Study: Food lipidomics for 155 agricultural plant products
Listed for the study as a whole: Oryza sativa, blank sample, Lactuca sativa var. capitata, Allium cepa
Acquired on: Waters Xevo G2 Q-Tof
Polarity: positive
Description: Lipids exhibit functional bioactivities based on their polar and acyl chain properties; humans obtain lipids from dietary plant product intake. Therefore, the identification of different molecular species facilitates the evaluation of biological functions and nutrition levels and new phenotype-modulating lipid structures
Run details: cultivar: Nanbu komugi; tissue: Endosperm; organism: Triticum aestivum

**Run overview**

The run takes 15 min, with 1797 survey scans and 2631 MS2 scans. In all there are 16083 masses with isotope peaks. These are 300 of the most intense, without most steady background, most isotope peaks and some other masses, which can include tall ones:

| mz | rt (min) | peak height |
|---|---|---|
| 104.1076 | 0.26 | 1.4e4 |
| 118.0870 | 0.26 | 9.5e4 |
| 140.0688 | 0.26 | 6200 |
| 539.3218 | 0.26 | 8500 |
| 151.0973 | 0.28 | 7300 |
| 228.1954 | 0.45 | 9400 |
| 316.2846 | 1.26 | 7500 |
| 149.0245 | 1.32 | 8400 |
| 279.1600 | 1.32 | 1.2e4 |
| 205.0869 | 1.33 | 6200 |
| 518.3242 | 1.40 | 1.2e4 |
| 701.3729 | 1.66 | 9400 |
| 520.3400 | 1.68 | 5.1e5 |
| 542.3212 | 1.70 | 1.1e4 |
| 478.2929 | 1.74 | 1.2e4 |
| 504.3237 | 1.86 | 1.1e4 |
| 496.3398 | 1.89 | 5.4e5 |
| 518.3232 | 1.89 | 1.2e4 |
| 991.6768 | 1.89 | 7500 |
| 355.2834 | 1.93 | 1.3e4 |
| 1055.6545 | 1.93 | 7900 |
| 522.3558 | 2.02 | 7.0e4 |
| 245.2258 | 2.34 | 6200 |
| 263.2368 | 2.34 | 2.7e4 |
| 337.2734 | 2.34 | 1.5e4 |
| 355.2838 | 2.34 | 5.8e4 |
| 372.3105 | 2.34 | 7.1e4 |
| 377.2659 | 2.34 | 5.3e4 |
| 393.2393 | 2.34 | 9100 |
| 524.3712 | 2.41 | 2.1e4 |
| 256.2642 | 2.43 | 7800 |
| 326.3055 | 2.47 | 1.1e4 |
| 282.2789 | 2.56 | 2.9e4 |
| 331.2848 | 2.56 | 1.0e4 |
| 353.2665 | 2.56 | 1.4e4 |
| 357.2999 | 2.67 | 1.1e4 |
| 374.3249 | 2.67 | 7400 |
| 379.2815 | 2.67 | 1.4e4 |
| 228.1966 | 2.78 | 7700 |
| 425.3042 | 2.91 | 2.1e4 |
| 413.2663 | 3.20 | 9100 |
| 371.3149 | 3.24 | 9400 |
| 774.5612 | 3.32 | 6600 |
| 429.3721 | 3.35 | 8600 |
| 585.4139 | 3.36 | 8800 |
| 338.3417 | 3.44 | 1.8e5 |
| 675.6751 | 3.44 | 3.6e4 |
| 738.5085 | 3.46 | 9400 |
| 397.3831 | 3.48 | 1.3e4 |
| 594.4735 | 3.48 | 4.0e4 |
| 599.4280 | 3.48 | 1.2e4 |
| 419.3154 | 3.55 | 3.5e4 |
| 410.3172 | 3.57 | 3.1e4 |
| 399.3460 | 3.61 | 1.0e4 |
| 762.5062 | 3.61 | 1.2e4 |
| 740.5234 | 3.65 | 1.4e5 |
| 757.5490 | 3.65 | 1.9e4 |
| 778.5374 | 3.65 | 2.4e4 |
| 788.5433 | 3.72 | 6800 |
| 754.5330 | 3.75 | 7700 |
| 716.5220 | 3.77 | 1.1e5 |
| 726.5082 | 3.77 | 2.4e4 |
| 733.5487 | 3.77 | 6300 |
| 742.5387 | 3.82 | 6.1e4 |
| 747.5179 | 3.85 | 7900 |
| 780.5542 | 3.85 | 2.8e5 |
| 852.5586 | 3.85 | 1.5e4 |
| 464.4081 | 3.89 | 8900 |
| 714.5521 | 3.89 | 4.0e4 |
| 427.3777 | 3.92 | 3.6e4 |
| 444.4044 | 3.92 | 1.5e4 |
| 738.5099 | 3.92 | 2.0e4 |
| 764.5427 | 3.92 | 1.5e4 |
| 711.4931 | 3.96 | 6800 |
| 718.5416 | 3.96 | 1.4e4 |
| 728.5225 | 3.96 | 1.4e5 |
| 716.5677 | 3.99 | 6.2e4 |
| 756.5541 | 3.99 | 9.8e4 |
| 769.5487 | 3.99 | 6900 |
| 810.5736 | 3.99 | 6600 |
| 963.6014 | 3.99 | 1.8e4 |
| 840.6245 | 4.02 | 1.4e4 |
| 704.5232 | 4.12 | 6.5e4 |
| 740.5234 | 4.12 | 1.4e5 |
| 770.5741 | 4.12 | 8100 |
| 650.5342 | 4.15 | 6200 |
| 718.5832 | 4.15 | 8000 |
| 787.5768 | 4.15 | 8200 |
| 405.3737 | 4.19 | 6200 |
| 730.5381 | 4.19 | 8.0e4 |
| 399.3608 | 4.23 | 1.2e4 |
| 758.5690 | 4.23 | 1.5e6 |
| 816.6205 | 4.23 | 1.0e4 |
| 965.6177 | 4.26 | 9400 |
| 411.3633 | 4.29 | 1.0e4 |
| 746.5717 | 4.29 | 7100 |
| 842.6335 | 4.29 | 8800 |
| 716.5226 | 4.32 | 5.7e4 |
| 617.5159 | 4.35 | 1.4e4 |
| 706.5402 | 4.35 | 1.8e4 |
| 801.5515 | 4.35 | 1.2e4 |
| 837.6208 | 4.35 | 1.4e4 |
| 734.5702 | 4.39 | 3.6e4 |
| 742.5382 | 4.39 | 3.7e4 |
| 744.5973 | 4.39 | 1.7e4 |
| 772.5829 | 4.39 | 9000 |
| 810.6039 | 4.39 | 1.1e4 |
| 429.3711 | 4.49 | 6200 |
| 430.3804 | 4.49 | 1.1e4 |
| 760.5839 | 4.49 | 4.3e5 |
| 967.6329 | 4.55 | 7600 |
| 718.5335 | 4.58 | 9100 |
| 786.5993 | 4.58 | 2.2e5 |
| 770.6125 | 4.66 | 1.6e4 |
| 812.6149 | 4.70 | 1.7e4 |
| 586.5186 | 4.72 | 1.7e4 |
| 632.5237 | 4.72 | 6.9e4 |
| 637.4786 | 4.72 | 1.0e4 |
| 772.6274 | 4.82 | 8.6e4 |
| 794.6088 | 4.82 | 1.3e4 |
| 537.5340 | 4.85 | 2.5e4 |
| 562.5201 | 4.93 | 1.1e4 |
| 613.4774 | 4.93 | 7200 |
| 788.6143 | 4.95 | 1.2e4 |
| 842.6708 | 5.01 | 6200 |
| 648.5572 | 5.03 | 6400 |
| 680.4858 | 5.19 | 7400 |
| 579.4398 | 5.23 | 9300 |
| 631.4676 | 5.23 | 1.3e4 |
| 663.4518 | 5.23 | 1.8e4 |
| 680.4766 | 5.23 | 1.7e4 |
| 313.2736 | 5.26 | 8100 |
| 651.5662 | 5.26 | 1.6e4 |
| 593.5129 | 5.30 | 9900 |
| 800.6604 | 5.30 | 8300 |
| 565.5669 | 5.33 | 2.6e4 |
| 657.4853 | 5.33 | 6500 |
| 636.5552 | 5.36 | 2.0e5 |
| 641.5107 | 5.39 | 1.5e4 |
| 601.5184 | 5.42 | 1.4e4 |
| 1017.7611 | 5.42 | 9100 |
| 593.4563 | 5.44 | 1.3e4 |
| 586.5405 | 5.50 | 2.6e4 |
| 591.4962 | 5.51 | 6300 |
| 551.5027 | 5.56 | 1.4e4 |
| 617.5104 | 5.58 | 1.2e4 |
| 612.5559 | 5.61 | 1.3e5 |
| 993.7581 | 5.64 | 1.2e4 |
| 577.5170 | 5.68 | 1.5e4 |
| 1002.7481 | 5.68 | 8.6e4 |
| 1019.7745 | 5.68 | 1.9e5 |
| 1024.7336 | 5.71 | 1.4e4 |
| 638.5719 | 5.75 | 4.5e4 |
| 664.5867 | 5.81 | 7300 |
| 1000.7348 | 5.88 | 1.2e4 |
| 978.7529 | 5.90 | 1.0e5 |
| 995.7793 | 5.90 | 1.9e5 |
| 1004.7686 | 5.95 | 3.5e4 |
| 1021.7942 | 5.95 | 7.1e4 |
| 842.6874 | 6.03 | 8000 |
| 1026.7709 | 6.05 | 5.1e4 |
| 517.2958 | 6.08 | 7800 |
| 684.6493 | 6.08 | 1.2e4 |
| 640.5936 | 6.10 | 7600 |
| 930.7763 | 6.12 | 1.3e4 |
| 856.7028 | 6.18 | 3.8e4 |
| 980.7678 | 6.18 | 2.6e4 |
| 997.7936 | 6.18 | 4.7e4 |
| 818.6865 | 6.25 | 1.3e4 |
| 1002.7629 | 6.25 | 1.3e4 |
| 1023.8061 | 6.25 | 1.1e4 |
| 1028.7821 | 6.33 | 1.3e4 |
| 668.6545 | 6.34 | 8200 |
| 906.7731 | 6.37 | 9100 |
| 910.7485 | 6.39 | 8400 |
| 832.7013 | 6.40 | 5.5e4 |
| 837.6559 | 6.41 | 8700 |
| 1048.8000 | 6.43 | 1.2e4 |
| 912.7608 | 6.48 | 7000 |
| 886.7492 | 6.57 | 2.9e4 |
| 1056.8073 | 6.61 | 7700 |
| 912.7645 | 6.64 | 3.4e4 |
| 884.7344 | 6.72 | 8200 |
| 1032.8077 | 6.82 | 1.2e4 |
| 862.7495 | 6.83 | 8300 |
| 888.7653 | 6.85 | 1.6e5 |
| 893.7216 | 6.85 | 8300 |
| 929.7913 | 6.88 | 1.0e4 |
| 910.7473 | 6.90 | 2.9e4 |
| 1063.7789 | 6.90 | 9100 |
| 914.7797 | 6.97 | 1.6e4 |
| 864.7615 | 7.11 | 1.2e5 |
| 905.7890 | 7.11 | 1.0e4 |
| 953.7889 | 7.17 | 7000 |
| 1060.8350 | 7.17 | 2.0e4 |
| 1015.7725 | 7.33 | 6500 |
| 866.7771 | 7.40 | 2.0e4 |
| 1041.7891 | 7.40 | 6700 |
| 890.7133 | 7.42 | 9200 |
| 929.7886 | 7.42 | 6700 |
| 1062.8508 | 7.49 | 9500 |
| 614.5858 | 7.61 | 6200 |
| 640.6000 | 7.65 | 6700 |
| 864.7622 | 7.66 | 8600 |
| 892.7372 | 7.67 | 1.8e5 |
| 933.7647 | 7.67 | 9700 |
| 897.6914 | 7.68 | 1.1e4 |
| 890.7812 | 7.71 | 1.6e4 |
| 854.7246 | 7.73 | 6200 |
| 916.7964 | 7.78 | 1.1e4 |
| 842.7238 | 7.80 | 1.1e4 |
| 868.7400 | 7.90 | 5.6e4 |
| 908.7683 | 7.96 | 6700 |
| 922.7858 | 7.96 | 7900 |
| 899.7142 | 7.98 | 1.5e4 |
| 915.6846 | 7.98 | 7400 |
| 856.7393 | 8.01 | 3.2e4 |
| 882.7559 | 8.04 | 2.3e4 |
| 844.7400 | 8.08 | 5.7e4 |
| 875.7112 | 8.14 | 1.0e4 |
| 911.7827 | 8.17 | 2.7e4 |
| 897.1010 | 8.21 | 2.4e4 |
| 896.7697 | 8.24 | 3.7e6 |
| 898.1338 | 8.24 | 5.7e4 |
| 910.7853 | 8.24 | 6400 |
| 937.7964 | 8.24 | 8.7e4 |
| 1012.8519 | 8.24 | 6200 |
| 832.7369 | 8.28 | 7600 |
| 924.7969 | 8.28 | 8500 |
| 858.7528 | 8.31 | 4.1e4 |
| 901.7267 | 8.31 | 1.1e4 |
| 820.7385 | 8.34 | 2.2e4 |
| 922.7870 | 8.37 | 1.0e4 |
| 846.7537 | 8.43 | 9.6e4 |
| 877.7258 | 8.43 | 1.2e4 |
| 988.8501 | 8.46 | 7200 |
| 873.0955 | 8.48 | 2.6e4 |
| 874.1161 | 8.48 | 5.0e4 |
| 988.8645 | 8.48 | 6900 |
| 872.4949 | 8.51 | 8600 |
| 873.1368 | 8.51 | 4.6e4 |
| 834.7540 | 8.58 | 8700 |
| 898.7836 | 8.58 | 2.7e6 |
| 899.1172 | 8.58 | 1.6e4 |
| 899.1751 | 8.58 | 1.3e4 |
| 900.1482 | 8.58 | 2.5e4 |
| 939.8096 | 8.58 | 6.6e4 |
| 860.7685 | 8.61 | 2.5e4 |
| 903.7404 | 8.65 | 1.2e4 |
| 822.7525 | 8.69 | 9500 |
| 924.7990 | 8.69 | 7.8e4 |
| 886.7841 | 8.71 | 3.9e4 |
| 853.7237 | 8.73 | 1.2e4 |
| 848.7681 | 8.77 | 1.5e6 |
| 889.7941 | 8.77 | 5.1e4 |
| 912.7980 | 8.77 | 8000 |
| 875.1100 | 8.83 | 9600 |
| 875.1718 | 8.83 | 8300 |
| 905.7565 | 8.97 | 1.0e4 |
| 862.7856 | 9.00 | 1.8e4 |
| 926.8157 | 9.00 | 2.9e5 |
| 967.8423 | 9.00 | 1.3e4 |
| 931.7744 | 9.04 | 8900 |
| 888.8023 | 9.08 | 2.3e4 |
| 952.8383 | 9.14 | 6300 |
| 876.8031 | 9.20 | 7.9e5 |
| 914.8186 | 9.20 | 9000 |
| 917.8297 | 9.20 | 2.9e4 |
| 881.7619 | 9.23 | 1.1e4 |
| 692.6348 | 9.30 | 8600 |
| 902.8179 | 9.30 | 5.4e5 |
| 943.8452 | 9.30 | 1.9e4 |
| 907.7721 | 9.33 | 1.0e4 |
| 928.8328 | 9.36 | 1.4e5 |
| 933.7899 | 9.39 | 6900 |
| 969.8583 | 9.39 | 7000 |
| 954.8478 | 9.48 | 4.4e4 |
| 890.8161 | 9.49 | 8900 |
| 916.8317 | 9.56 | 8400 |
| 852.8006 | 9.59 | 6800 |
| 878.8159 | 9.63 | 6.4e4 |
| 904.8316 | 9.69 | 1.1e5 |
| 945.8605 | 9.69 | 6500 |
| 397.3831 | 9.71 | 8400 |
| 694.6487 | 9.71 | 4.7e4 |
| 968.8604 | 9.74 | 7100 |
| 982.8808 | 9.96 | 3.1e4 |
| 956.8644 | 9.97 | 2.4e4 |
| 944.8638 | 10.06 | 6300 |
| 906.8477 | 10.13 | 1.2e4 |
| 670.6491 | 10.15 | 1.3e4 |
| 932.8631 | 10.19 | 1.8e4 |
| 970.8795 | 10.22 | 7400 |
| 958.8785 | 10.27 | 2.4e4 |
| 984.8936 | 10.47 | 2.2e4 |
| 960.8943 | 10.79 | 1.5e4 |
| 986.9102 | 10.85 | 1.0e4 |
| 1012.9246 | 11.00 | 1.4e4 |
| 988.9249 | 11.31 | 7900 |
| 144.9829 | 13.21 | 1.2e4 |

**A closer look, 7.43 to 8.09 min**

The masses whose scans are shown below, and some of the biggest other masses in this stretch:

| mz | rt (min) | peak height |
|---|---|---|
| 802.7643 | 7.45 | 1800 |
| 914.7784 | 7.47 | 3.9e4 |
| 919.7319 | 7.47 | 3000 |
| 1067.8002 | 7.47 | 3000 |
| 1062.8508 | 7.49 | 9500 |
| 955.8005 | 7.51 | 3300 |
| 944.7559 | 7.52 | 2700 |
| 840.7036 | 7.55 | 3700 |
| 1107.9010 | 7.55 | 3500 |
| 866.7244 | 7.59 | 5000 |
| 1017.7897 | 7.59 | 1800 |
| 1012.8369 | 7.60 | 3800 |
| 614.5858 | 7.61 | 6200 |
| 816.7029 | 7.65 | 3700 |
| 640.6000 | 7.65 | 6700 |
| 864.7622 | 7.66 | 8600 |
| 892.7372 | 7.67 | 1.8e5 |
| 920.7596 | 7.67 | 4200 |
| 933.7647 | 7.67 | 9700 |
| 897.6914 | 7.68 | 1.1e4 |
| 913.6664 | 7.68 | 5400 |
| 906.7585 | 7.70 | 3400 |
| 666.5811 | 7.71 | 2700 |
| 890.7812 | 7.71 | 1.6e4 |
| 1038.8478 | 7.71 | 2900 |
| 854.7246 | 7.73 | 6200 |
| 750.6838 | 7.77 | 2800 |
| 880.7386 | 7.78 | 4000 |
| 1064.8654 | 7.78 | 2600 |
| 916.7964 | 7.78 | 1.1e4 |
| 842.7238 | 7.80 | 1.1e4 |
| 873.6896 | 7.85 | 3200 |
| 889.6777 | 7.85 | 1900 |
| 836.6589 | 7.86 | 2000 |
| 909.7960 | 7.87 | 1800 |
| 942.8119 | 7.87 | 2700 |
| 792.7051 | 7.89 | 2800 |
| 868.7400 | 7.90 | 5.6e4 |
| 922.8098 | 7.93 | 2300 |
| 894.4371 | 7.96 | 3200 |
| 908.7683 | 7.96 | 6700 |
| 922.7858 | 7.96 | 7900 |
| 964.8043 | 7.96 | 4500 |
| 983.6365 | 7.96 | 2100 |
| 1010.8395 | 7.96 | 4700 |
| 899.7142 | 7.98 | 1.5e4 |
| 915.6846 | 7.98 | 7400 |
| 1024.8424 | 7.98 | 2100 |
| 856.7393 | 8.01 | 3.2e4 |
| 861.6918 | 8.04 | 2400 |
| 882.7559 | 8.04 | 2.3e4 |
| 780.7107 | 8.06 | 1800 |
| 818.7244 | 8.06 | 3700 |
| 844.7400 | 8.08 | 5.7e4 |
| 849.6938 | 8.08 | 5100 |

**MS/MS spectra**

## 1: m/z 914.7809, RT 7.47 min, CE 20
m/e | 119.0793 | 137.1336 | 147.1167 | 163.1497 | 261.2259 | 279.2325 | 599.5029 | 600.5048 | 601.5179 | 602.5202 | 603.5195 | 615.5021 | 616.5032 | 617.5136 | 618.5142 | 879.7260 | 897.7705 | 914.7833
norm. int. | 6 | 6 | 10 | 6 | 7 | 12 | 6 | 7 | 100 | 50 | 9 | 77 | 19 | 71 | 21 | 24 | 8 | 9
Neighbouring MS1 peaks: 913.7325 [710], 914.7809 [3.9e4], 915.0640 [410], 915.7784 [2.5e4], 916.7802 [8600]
The ion is C57H104NO7+. Confidence 1.00. Likely class: Glycerolipids.
Fragment ions:
  137.1336 C10H17+
  147.1167 C11H15+
  279.2325 C18H31O2+
  599.5029 C39H67O4+
  601.5179 C39H69O4+
  615.5021 C39H67O5+
  617.5136 C39H69O5+
  914.7833 C57H104NO7+ precursor

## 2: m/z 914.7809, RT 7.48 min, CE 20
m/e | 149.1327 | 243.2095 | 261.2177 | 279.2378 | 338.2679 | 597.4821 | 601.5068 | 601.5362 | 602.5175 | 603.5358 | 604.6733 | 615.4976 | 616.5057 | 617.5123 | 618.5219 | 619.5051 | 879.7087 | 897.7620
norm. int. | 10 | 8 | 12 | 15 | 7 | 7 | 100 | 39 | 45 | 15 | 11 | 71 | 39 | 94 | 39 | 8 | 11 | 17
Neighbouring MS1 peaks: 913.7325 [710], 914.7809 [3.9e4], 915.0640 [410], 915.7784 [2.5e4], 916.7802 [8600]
The ion is C57H104NO7+. Confidence 0.93. Likely class: Glycerolipids.
Fragment ions:
  149.1327 C11H17+
  243.2095 C18H27+
  338.2679 C20H36NO3+
  601.5362 C36H73O6+
  602.5175 C38H68NO4+
  603.5358 C39H71O4+
  604.6733 C42H86N+
  615.4976 C39H67O5+
  617.5123 C39H69O5+
  897.7620 C57H101O7+ (NH3 lost)

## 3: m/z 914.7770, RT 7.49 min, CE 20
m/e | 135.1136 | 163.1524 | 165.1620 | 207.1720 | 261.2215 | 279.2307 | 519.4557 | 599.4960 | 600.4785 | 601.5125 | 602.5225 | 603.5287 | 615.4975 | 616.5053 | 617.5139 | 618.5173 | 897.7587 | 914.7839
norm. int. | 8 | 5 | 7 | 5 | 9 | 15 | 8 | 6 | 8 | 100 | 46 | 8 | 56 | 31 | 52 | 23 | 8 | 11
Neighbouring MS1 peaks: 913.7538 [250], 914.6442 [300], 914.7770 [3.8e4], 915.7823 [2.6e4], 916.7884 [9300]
The ion is C57H104NO7+. Confidence 1.00. Likely class: Glycerolipids.
Fragment ions:
  261.2215 C18H29O+
  279.2307 C18H31O2+
  600.4785 C34H66NO7+
  615.4975 C39H67O5+
  617.5139 C39H69O5+
  897.7587 C57H101O7+ (NH3 lost)
  914.7839 C57H104NO7+ precursor

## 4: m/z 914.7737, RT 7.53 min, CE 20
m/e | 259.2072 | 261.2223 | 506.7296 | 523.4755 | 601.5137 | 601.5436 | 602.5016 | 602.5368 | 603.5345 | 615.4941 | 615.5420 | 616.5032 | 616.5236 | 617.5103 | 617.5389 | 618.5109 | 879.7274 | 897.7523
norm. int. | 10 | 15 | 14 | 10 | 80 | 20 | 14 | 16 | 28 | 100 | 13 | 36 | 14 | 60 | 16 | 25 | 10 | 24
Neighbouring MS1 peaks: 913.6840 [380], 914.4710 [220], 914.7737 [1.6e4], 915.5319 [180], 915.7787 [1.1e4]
The ion is C57H104NO7+. Confidence 1.00. Likely class: Glycerolipids.
Fragment ions:
  259.2072 C18H27O+
  261.2223 C18H29O+
  602.5016 C34H68NO7+
  602.5368 C35H72NO6+
  603.5345 C39H71O4+
  615.4941 C39H67O5+
  617.5103 C39H69O5+
  897.7523 C57H101O7+ (NH3 lost)

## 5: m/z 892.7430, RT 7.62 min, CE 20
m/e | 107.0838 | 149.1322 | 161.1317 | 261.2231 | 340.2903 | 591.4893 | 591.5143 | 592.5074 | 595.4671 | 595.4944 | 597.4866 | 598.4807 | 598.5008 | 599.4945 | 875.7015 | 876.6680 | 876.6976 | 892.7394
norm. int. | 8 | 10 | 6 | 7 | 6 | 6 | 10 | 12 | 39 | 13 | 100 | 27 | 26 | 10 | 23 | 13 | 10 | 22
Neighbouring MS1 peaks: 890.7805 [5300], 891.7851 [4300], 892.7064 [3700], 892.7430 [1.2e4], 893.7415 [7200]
The ion is C57H98NO6+. Confidence 0.92. Likely class: Glycerolipids.
Fragment ions:
  149.1322 C11H17+
  161.1317 C12H17+
  261.2231 C18H29O+
  591.5143 C41H67O2+
  592.5074 C40H66NO2+
  595.4671 C39H63O4+
  595.4944 C36H67O6+
  597.4866 C39H65O4+
  598.4807 C38H64NO4+
  598.5008 C35H68NO6+
  892.7394 C57H98NO6+ precursor

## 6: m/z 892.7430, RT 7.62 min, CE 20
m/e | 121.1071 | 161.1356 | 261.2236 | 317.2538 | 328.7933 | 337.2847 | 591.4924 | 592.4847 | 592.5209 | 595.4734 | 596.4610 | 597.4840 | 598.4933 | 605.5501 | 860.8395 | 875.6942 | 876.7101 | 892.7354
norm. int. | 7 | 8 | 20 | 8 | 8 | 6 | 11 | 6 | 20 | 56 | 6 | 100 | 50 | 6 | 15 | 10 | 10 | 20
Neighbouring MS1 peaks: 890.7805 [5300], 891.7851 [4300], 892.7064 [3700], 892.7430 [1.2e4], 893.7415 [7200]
Level 3: TG 54:8 | C57H94O6 | [M+NH4]+.
Fragment ions:
  595.4734 C39H63O4+
  597.4840 C39H65O4+
  605.5501 C39H73O4+
  876.7101 C56H94NO6+ (CH4 lost)
  892.7354 C57H98NO6+ precursor

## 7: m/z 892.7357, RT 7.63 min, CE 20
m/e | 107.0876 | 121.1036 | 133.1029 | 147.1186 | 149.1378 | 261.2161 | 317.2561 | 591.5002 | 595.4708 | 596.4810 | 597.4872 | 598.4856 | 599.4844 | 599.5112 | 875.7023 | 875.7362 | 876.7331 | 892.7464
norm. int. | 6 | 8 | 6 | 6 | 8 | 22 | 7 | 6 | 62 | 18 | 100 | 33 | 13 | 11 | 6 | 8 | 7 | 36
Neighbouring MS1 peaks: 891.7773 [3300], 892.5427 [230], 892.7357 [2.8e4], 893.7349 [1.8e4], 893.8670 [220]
The ion is C57H98NO6+. Confidence 0.99. Likely class: Glycerolipids.
Fragment ions:
  591.5002 C37H67O5+
  595.4708 C39H63O4+
  597.4872 C39H65O4+
  598.4856 C38H64NO4+
  892.7464 C57H98NO6+ precursor

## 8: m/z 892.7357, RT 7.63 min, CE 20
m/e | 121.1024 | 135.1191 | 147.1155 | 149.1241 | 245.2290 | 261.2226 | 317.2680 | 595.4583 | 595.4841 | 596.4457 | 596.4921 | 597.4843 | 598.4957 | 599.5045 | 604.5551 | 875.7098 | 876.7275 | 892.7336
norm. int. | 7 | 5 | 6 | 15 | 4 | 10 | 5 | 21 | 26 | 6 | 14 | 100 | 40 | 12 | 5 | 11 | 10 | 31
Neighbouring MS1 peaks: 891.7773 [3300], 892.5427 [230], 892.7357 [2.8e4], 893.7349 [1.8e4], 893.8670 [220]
The ion is C57H98NO6+. Confidence 0.96. Likely class: Glycerolipids.
Fragment ions:
  121.1024 C9H13+
  147.1155 C11H15+
  261.2226 C18H29O+
  317.2680 C18H37O4+
  596.4921 C35H66NO6+
  597.4843 C39H65O4+
  599.5045 C39H67O4+
  604.5551 C35H74NO6+
  875.7098 C57H95O6+ (NH3 lost)
  892.7336 C57H98NO6+ precursor

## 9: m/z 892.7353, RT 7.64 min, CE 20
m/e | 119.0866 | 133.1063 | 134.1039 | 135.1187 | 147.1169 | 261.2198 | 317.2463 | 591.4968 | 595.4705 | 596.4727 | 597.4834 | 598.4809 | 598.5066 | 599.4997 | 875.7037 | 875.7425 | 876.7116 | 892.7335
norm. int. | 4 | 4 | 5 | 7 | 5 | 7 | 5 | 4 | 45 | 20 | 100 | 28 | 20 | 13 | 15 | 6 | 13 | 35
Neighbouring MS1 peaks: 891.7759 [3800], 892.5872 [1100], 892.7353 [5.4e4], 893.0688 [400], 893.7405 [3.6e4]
The ion is C57H98NO6+. Confidence 0.99. Likely class: Glycerolipids.
Fragment ions:
  147.1169 C11H15+
  261.2198 C18H29O+
  317.2463 C21H33O2+
  595.4705 C39H63O4+
  597.4834 C39H65O4+
  598.4809 C38H64NO4+
  598.5066 C35H68NO6+
  599.4997 C39H67O4+
  876.7116 C56H94NO6+ (CH4 lost)
  892.7335 C57H98NO6+ precursor

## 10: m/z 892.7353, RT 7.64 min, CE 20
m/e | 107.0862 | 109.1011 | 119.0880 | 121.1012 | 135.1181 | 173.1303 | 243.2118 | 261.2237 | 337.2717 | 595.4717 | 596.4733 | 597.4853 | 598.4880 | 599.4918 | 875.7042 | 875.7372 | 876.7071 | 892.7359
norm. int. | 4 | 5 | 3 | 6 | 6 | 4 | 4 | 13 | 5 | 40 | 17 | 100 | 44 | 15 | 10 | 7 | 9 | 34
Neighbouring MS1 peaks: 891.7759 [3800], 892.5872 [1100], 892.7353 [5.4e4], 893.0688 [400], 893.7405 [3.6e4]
The ion is C57H98NO6+. Confidence 0.99. Likely class: Glycerolipids.
Fragment ions:
  109.1011 C8H13+
  121.1012 C9H13+
  135.1181 C10H15+
  243.2118 C18H27+
  337.2717 C21H37O3+
  595.4717 C39H63O4+
  597.4853 C39H65O4+
  876.7071 C56H94NO6+ (CH4 lost)
  892.7359 C57H98NO6+ precursor

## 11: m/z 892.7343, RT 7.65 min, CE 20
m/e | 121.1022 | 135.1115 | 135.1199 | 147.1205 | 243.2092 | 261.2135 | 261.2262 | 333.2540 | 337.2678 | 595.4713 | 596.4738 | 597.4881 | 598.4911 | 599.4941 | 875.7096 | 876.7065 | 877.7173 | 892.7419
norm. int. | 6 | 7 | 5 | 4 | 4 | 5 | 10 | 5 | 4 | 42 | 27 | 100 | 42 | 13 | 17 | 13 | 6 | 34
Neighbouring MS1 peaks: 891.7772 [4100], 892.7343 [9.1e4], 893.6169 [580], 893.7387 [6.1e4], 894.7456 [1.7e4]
triacylglycerol; TG 54:8; C57H94O6; [M+NH4]+.
Fragment ions:
  121.1022 C9H13+
  243.2092 C18H27+
  595.4713 C39H63O4+
  597.4881 C39H65O4+
  875.7096 C57H95O6+ (NH3 lost)
  876.7065 C56H94NO6+ (CH4 lost)
  892.7419 C57H98NO6+ precursor

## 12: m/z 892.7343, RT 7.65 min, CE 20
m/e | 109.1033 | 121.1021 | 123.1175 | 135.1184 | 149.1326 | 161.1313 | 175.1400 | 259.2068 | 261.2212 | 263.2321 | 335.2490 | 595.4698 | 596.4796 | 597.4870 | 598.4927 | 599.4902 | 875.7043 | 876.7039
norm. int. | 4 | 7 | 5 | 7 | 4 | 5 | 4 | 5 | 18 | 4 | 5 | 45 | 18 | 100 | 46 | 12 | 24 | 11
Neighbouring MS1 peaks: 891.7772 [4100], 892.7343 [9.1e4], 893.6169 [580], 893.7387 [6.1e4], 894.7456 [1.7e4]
The ion is C57H98NO6+. Confidence 0.99. Likely class: Glycerolipids.
Fragment ions:
  121.1021 C9H13+
  123.1175 C9H15+
  149.1326 C11H17+
  161.1313 C12H17+
  259.2068 C18H27O+
  261.2212 C18H29O+
  595.4698 C39H63O4+
  597.4870 C39H65O4+
  876.7039 C56H94NO6+ (CH4 lost)

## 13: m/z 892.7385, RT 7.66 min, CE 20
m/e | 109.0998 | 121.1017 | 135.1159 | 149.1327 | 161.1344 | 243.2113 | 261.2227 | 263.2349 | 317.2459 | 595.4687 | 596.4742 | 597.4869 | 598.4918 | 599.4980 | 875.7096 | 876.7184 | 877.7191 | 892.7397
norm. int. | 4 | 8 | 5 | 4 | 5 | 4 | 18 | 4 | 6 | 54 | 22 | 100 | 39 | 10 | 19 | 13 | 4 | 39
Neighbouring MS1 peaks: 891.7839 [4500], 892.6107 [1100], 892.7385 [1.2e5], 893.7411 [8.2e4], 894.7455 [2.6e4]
Lipid: TG 54:8 (C57H94O6, [M+NH4]+).
Fragment ions:
  121.1017 C9H13+
  135.1159 C10H15+
  149.1327 C11H17+
  261.2227 C18H29O+
  317.2459 C21H33O2+
  595.4687 C39H63O4+
  597.4869 C39H65O4+
  875.7096 C57H95O6+ (NH3 lost)
  892.7397 C57H98NO6+ precursor

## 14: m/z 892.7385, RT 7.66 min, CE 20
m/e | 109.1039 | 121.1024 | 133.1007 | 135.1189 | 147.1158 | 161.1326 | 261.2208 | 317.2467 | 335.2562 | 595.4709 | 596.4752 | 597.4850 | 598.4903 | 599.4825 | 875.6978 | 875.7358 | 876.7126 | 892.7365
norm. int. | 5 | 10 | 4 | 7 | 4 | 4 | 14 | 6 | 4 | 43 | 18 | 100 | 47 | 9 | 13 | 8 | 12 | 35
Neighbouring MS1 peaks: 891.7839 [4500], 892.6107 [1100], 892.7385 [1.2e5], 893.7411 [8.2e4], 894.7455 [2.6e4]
Lipid: TG 54:8 (C57H94O6, [M+NH4]+).
Fragment ions:
  121.1024 C9H13+
  133.1007 C10H13+
  147.1158 C11H15+
  161.1326 C12H17+
  261.2208 C18H29O+
  317.2467 C21H33O2+
  335.2562 C21H35O3+
  595.4709 C39H63O4+
  597.4850 C39H65O4+
  876.7126 C56H94NO6+ (CH4 lost)
  892.7365 C57H98NO6+ precursor

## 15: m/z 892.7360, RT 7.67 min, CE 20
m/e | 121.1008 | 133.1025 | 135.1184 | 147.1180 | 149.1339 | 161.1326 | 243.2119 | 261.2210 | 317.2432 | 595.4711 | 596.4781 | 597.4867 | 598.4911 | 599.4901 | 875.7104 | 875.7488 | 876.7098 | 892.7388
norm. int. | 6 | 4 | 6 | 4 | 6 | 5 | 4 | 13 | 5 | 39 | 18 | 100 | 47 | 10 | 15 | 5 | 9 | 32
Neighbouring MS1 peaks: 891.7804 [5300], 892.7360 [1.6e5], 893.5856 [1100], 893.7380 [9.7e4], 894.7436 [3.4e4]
[M+NH4]+ of TG 54:8, C57H94O6 (rule-based lipid annotation).
Fragment ions:
  121.1008 C9H13+
  161.1326 C12H17+
  261.2210 C18H29O+
  595.4711 C39H63O4+
  597.4867 C39H65O4+
  875.7104 C57H95O6+ (NH3 lost)
  876.7098 C56H94NO6+ (CH4 lost)
  892.7388 C57H98NO6+ precursor

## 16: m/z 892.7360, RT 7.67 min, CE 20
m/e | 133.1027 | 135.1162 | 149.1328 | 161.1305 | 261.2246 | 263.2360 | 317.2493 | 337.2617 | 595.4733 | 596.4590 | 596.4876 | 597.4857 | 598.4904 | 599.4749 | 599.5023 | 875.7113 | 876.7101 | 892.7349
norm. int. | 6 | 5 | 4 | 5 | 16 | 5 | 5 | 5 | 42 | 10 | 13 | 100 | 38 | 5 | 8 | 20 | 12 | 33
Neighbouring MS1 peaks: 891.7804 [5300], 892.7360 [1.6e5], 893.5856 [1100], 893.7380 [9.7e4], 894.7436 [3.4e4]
Lipid: TG 54:8 (C57H94O6, [M+NH4]+).
Fragment ions:
  135.1162 C10H15+
  149.1328 C11H17+
  263.2360 C18H31O+
  317.2493 C21H33O2+
  595.4733 C39H63O4+
  596.4876 C35H66NO6+
  597.4857 C39H65O4+
  599.5023 C39H67O4+
  875.7113 C57H95O6+ (NH3 lost)
  876.7101 C56H94NO6+ (CH4 lost)
  892.7349 C57H98NO6+ precursor

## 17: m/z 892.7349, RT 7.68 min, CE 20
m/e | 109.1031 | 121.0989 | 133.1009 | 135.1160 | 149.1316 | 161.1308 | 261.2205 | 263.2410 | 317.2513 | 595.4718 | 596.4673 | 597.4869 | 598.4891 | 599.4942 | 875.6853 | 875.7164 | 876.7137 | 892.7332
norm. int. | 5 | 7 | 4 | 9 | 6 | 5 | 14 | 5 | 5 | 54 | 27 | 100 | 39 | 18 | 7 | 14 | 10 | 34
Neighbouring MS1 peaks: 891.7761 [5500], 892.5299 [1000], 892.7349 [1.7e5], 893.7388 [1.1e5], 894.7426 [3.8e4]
The ion is C57H98NO6+. Confidence 0.99. Likely class: Glycerolipids.
Fragment ions:
  135.1160 C10H15+
  149.1316 C11H17+
  261.2205 C18H29O+
  595.4718 C39H63O4+
  596.4673 C38H62NO4+
  597.4869 C39H65O4+
  875.7164 C57H95O6+ (NH3 lost)
  876.7137 C56H94NO6+ (CH4 lost)
  892.7332 C57H98NO6+ precursor

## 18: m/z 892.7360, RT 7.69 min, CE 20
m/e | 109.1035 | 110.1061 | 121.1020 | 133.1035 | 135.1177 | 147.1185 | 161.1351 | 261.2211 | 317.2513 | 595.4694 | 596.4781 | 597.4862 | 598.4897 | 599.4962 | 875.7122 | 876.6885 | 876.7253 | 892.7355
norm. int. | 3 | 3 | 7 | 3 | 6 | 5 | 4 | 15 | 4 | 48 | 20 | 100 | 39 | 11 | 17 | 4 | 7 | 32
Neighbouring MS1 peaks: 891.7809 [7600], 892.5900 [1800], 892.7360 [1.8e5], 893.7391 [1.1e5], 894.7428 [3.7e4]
triacylglycerol; TG 54:8; C57H94O6; [M+NH4]+.
Fragment ions:
  121.1020 C9H13+
  135.1177 C10H15+
  261.2211 C18H29O+
  595.4694 C39H63O4+
  597.4862 C39H65O4+
  875.7122 C57H95O6+ (NH3 lost)
  892.7355 C57H98NO6+ precursor

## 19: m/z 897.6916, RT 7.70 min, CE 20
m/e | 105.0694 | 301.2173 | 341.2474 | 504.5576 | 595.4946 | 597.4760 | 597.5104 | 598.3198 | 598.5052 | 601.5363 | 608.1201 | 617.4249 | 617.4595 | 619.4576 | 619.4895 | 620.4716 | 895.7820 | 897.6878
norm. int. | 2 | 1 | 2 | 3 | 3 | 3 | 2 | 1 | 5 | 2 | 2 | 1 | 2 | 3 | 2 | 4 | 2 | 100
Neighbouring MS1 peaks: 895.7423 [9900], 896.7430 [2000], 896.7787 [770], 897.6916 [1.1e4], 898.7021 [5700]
Appears at about the same time as scan 6, and the two masses fit one molecule, C57H94O6, as [M+NH4]+ there and [M+Na]+ here. That would make the ion C57H94NaO6+.

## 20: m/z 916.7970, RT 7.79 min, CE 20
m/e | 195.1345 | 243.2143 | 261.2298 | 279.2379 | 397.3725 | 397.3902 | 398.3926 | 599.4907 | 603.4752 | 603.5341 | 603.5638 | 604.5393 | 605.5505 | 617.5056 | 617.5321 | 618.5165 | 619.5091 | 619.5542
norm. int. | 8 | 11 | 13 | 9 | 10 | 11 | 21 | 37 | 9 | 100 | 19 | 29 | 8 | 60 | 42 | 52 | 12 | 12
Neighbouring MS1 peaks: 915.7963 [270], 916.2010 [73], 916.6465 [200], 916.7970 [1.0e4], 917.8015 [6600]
Ion formula probably C57H106NO7+. Confidence 0.74.
Fragment ions:
  599.4907 C35H67O7+
  603.5341 C39H71O4+
  605.5505 C39H73O4+
  617.5321 C36H73O7+

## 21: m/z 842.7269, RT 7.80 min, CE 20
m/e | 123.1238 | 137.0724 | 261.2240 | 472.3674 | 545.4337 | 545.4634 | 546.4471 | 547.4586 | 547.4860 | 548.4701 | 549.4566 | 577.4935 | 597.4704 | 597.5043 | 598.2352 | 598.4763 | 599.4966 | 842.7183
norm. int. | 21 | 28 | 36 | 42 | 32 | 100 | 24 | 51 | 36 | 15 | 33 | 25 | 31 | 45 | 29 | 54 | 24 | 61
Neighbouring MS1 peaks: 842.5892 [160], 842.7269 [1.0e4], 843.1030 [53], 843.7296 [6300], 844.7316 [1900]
The ion is C53H96NO6+. This scan alone may not settle the call.

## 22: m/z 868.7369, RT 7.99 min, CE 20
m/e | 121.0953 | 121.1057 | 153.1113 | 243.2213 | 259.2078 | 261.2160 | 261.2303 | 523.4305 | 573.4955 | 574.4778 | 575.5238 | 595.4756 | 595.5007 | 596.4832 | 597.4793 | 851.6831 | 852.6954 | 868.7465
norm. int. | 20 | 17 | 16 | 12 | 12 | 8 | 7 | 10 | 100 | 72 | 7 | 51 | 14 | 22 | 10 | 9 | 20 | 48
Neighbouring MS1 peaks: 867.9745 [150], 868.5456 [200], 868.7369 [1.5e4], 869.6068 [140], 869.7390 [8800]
The ion is C55H98NO6+. Confidence 0.97. Likely class: Glycerolipids.
Fragment ions:
  259.2078 C18H27O+
  575.5238 C34H71O6+
  595.4756 C39H63O4+
  868.7465 C55H98NO6+ precursor

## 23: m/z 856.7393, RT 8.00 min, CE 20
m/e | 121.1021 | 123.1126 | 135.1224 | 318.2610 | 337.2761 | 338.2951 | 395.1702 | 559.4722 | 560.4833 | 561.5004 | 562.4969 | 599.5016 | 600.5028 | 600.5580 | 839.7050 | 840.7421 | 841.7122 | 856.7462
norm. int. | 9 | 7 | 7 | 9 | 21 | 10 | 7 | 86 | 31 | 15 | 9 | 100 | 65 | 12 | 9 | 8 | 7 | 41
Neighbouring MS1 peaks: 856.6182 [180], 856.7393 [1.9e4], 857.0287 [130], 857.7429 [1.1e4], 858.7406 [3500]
The ion is C54H98NO6+. Confidence 0.93. Likely class: Glycerolipids.
Fragment ions:
  121.1021 C9H13+
  559.4722 C36H63O4+
  599.5016 C39H67O4+
  600.5028 C38H66NO4+
  600.5580 C36H74NO5+
  856.7462 C54H98NO6+ precursor

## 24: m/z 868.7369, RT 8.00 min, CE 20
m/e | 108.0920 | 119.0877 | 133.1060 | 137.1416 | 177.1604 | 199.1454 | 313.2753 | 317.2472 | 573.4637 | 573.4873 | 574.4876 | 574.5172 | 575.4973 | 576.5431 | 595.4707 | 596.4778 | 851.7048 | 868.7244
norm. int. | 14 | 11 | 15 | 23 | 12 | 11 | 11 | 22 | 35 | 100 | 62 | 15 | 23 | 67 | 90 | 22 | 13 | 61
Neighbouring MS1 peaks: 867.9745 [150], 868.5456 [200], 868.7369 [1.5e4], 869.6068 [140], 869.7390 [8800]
The ion is C55H98NO6+. Confidence 0.98. Likely class: Glycerolipids.
Fragment ions:
  313.2753 C19H37O3+
  317.2472 C21H33O2+
  573.4873 C37H65O4+
  574.4876 C36H64NO4+
  574.5172 C37H68NO3+
  595.4707 C39H63O4+

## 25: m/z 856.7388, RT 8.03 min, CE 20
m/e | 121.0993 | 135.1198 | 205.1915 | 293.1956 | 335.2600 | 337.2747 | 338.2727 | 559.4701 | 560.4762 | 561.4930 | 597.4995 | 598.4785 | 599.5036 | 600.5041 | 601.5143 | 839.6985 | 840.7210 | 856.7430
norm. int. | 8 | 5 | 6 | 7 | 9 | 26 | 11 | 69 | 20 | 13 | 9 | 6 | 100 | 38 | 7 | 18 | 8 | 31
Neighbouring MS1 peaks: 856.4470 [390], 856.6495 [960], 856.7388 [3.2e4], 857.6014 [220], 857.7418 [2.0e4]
Lipid: TG 51:5 (C54H94O6, [M+NH4]+).
Fragment ions:
  293.1956 C14H29O6+
  335.2600 C21H35O3+
  337.2747 C21H37O3+
  559.4701 C36H63O4+
  598.4785 C38H64NO4+
  599.5036 C39H67O4+
  601.5143 C39H69O4+
  856.7430 C54H98NO6+ precursor

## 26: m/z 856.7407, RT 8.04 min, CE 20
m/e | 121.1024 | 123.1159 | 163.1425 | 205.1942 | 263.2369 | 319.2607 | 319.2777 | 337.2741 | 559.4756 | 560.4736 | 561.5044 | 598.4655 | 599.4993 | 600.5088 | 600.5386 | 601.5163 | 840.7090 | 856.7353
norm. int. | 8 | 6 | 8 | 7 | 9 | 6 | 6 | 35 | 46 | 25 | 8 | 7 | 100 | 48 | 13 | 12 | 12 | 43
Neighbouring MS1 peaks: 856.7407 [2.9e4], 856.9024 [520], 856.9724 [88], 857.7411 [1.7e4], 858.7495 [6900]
[M+NH4]+ of TG 51:5, C54H94O6 (rule-based lipid annotation).
Fragment ions:
  121.1024 C9H13+
  123.1159 C9H15+
  205.1942 C15H25+
  263.2369 C18H31O+
  319.2607 C21H35O2+
  337.2741 C21H37O3+
  559.4756 C36H63O4+
  561.5044 C33H69O6+
  599.4993 C39H67O4+
  600.5386 C39H70NO3+
  601.5163 C39H69O4+
  840.7090 C53H94NO6+ (CH4 lost)
  856.7353 C54H98NO6+ precursor

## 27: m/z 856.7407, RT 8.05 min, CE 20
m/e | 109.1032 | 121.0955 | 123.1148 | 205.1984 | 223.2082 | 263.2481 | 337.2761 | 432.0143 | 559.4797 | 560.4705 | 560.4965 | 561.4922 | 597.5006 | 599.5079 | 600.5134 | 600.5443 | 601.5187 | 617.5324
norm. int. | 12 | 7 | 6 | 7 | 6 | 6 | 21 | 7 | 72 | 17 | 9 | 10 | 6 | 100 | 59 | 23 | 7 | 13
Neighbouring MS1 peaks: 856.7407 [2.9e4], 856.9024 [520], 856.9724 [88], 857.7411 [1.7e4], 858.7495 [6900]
The ion is C54H98NO6+. Confidence 0.98. Likely class: Glycerolipids.
Fragment ions:
  560.4705 C35H62NO4+
  561.4922 C36H65O4+
  599.5079 C39H67O4+

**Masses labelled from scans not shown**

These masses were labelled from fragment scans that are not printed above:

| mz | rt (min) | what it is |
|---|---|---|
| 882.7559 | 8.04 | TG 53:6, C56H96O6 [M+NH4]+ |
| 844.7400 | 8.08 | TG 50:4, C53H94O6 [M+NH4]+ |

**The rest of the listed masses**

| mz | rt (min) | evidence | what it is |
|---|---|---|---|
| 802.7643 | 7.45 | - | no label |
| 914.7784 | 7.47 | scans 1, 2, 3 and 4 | C57H104NO7+ |
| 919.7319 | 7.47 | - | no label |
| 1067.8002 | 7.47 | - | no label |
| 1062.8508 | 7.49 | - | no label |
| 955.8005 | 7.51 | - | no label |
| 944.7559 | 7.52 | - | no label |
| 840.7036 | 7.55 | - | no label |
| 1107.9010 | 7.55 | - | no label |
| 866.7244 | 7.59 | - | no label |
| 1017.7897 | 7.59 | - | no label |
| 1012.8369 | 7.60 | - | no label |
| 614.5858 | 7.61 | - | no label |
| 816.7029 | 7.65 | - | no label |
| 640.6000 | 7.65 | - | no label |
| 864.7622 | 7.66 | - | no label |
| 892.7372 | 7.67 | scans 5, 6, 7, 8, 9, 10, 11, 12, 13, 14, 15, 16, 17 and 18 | TG 54:8, C57H94O6 [M+NH4]+ |
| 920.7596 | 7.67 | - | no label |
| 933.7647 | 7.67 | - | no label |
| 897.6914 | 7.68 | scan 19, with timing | probably [M+Na]+ of the molecule that gives 892.7372 (TG 54:8) |
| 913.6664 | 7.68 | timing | probably [M+K]+ of the molecule that gives 892.7372 (TG 54:8) |
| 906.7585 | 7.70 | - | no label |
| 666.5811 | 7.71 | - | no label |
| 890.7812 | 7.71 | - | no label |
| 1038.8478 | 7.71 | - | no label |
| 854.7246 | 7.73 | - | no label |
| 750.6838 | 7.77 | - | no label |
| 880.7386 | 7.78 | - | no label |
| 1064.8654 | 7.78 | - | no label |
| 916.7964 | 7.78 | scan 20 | tentatively C57H106NO7+ |
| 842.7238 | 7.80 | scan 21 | probably C53H96NO6+ |
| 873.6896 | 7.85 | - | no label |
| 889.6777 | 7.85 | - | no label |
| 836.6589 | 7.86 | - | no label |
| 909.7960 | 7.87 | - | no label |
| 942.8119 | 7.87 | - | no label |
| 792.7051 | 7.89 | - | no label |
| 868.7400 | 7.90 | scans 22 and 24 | C55H98NO6+ |
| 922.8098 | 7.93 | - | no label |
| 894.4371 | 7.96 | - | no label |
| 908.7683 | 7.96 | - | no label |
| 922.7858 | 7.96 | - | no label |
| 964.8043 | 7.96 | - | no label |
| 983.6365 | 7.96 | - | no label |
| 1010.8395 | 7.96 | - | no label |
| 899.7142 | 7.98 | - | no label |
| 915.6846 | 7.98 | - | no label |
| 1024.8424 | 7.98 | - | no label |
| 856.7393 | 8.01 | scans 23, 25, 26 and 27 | TG 51:5, C54H94O6 [M+NH4]+ |
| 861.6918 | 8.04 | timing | probably [M+Na]+ of the molecule that gives 856.7393 (TG 51:5) |
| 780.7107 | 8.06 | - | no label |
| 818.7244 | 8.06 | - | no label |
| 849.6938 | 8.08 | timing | probably [M+Na]+ of the molecule that gives 844.7400 (TG 50:4) |

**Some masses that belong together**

- At 7.67 min, 3 masses probably come from one molecule, TG 54:8 (C57H94O6): 892.7372 [M+NH4]+, 897.6914 [M+Na]+ and 913.6664 [M+K]+.
- At 8.01 min, 2 masses probably come from one molecule, TG 51:5 (C54H94O6): 856.7393 [M+NH4]+ and 861.6918 [M+Na]+.
- At 8.08 min, 2 masses probably come from one molecule, TG 50:4 (C53H94O6): 844.7400 [M+NH4]+ and 849.6938 [M+Na]+.